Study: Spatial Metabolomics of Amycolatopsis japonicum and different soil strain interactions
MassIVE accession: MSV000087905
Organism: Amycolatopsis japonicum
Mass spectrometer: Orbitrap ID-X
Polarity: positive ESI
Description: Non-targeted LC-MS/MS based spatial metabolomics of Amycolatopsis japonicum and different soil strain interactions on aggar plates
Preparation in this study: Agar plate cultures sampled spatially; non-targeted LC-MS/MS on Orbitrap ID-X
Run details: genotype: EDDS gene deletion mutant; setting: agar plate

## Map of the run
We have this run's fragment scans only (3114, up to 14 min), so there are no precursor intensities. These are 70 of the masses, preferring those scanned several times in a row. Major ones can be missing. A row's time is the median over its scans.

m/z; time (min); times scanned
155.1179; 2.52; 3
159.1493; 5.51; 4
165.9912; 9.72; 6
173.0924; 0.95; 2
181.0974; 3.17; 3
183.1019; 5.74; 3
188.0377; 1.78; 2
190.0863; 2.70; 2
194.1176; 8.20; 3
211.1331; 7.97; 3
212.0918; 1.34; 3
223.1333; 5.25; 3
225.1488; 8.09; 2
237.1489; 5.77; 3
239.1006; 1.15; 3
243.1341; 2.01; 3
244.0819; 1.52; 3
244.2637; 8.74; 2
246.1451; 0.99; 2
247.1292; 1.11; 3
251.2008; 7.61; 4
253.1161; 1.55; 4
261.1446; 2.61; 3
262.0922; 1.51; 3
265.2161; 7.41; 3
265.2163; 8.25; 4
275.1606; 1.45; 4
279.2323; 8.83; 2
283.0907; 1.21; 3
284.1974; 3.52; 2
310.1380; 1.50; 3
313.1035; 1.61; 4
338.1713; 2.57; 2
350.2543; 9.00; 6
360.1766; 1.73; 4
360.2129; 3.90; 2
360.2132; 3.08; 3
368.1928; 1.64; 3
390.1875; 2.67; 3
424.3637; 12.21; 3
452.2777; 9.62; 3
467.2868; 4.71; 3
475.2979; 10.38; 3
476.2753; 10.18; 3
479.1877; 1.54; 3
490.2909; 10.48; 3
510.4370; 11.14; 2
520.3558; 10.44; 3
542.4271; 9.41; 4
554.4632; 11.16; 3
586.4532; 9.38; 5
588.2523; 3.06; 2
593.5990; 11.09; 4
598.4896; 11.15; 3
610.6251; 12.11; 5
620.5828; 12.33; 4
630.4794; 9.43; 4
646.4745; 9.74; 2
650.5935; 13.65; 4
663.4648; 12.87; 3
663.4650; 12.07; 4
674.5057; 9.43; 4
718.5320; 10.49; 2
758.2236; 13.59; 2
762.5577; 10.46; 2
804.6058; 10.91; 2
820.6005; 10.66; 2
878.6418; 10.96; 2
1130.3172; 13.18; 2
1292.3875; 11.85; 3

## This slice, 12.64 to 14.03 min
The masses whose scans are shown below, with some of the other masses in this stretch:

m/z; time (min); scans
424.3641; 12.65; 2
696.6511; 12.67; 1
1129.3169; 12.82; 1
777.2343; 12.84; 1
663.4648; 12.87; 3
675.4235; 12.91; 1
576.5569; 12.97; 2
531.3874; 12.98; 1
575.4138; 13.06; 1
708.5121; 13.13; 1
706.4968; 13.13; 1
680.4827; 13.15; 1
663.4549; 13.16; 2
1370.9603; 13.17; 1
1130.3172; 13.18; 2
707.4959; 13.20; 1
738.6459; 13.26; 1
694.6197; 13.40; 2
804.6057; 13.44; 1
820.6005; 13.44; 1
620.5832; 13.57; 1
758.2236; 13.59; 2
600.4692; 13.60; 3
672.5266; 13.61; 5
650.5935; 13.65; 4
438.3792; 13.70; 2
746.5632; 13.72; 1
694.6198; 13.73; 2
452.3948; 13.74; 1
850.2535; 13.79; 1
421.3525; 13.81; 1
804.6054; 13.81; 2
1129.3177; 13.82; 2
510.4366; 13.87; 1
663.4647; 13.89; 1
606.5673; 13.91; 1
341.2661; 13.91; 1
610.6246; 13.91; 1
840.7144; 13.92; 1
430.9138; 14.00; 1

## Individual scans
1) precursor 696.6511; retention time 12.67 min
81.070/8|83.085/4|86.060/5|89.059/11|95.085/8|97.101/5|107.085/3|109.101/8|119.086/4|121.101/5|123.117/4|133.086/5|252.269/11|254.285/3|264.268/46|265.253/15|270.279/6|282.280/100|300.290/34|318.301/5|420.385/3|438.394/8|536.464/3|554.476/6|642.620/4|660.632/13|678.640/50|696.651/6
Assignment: Ion C43H86NO5+, likely [M+H]+ of C43H85NO5; structure open.
Peak formulas, by exact mass: 81.070 C6H9+ | 83.085 C6H11+ | 86.060 C4H8NO+ | 95.085 C7H11+ | 97.101 C7H13+ | 109.101 C8H13+ | 119.086 C9H11+ | 121.101 C9H13+ | 123.117 C9H15+ | 252.269 C17H34N+ | 264.268 C18H34N+ | 265.253 C18H33O+ | 270.279 C17H36NO+ | 282.280 C18H36NO+ | 300.290 C18H38NO2+ | 318.301 C18H40NO3+ | 438.394 C27H52NO3+ | 554.476 C33H64NO5+ | 678.640 C43H84NO4+ | 696.651 C43H86NO5+ (precursor)

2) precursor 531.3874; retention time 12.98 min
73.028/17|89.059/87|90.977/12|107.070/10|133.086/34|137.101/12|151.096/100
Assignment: Ion C27H56NaO8+, likely [M+Na]+ of C27H56O8; structure open. Another ion of the same compound would help confirm this.
Peak formulas, by exact mass: 73.028 C3H5O2+ | 107.070 C4H11O3+ | 151.096 C6H15O4+

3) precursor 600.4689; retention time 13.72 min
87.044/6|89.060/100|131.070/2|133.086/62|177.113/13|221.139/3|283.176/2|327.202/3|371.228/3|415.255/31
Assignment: [M+NH4]+ of C30H62O10; probably Polidocanol, CCCCCCCCCCCCOCCOCCOCCOCCOCCOCCOCCOCCOCCO or a near isomer. Likely class: Organooxygen compounds.
Peak formulas, by exact mass: 87.044 C4H7O2+ | 89.060 C4H9O2+ | 133.086 C6H13O3+ | 177.113 C8H17O4+ | 415.255 C18H39O10+

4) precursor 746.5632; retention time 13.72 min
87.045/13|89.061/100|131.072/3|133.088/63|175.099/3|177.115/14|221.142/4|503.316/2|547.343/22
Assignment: Best ion formula, uncertain: C37H80NO13+.

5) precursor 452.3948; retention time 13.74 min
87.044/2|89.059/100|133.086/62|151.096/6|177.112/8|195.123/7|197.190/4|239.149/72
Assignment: [M+NH4]+ of C24H50O6; probably CCCCCCCCCCCCCCOCCOCCOCCOCCOCCO or a near isomer.
Peak formulas, by exact mass: 151.096 C6H15O4+ | 195.123 C8H19O5+ | 239.149 C10H23O6+

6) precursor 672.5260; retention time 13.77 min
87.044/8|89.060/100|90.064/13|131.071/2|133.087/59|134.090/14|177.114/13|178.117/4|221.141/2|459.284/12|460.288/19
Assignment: Best ion formula, uncertain: C34H74NO11+. This spectrum alone may not be enough to confirm it.
Structure candidates for C34H70O11 [M+NH4]+, most likely first: 0.25 CCCCCCCCCCCCCCOCCOCCOCCOCCOCCOCCOCCOCCOCCOCCO | 0.75 other
Peak formulas, by exact mass: 87.044 C4H7O2+ | 89.060 C4H9O2+ | 133.087 C6H13O3+

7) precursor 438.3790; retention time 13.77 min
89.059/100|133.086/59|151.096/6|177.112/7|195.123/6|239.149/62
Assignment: Ion C23H52NO6+, likely [M+NH4]+ of C23H48O6; structure open.
Structure candidates for C23H48O6 [M+NH4]+, most likely first: 0.20 2-[2-[2-[2-(2-tridecoxyethoxy)ethoxy]ethoxy]ethoxy]ethanol, CCCCCCCCCCCCCOCCOCCOCCOCCOCCO | 0.11 CCCCCCCCCCCC(C)OCCOCCOCCOCCOCCO (in silico) | 0.69 other
Peak formulas, by exact mass: 151.096 C6H15O4+ | 195.123 C8H19O5+ | 239.149 C10H23O6+

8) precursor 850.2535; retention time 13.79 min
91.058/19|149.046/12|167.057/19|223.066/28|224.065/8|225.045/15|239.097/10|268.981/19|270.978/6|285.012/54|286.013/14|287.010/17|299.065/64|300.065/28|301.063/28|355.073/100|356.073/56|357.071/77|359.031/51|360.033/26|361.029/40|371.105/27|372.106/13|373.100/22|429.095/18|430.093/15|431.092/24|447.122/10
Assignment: Reads as siloxane background ion. A better scan would help confirm this.

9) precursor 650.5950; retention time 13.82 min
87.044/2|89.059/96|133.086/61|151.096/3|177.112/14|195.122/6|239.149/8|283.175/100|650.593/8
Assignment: Best ion formula, uncertain: C37H80NO7+.
Structure candidates for C37H76O7 [M+NH4]+, most likely first: 0.21 CCCCCCCCCCCCCCCCCCCCCCCCCOCCOCCOCCOCCOCCOCCO (in silico) | 0.79 other
Peak formulas, by exact mass: 195.122 C8H19O5+ | 239.149 C10H23O6+ | 283.175 C12H27O7+ | 650.593 C37H80NO7+ (precursor)

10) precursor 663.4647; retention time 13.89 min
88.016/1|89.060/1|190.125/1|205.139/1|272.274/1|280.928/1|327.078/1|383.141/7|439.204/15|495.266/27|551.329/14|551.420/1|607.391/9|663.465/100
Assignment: Best ion formula, uncertain: C33H68NaO11+. Another ion of the same compound would help confirm this.

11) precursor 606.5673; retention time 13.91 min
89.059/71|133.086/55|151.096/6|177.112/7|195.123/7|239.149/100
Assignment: Best ion formula, uncertain: C35H76NO6+.
Structure candidates for C35H72O6 [M+NH4]+, most likely first: 0.17 CCCCCCCCCCCCCCCCCCCCCCCCCOCCOCCOCCOCCOCCO (in silico) | 0.83 other
Peak formulas, by exact mass: 151.096 C6H15O4+ | 195.123 C8H19O5+ | 239.149 C10H23O6+

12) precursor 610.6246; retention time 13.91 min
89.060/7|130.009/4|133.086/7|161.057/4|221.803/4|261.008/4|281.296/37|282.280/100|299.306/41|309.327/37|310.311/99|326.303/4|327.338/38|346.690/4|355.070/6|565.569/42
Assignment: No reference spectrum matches. No formula scored well. By mass alone: 133.086 C6H13O3+, 89.060 C4H9O2+.

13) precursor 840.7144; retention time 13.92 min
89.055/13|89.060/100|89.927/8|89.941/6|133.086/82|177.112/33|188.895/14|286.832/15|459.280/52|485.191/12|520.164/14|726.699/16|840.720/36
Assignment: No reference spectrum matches. No formula scored well. By mass alone: 133.086 C6H13O3+, 89.060 C4H9O2+.

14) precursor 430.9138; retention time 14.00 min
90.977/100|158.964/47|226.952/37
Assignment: Reads as salt cluster ion.

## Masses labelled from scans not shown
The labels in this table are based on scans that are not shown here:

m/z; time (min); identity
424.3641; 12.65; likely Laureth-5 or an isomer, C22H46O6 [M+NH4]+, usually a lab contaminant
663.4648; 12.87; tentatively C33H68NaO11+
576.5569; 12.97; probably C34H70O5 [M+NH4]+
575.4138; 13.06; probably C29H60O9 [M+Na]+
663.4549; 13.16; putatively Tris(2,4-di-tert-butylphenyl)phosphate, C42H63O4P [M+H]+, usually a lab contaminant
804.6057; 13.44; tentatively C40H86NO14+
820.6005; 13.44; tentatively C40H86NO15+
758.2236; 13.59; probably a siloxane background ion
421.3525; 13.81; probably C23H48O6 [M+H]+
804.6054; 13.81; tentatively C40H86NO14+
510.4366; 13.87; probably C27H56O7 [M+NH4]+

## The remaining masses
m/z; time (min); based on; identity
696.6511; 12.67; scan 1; probably C43H85NO5 [M+H]+
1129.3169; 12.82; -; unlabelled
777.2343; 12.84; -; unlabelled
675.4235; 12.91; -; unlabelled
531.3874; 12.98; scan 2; probably C27H56O8 [M+Na]+
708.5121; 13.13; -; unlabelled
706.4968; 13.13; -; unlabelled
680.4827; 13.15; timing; probably [M+NH4]+ of the molecule that gives 663.4549 (putatively Tris(2,4-di-tert-butylphenyl)phosphate), usually a lab contaminant
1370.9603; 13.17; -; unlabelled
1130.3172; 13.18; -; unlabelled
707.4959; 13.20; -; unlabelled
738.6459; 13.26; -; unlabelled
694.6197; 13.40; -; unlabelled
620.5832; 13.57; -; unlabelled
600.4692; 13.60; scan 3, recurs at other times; likely Polidocanol or an isomer, C30H62O10 [M+NH4]+, usually a lab contaminant (perhaps background, or a peak's tail)
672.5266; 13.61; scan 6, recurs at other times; tentatively C34H74NO11+ (perhaps background, or a peak's tail)
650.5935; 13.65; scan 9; tentatively C37H80NO7+
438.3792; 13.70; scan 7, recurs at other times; probably C23H48O6 [M+NH4]+ (perhaps background, or a peak's tail)
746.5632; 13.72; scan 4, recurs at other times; tentatively C37H80NO13+ (perhaps background, or a peak's tail)
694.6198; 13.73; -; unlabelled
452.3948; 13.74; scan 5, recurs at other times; likely CCCCCCCCCCCCCCOCCOCCOCCOCCOCCO or an isomer, C24H50O6 [M+NH4]+, usually a lab contaminant (perhaps background, or a peak's tail)
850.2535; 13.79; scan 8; probably a siloxane background ion
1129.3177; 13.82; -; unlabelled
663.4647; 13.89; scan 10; tentatively C33H68NaO11+
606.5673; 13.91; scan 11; tentatively C35H76NO6+
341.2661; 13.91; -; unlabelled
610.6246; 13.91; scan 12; unlabelled
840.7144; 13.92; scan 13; unlabelled
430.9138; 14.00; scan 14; probably a salt cluster ion

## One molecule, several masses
- At 13.16 min, 2 masses probably come from one molecule, putatively Tris(2,4-di-tert-butylphenyl)phosphate (C42H63O4P), usually a lab contaminant: 663.4549 [M+H]+ and 680.4827 [M+NH4]+.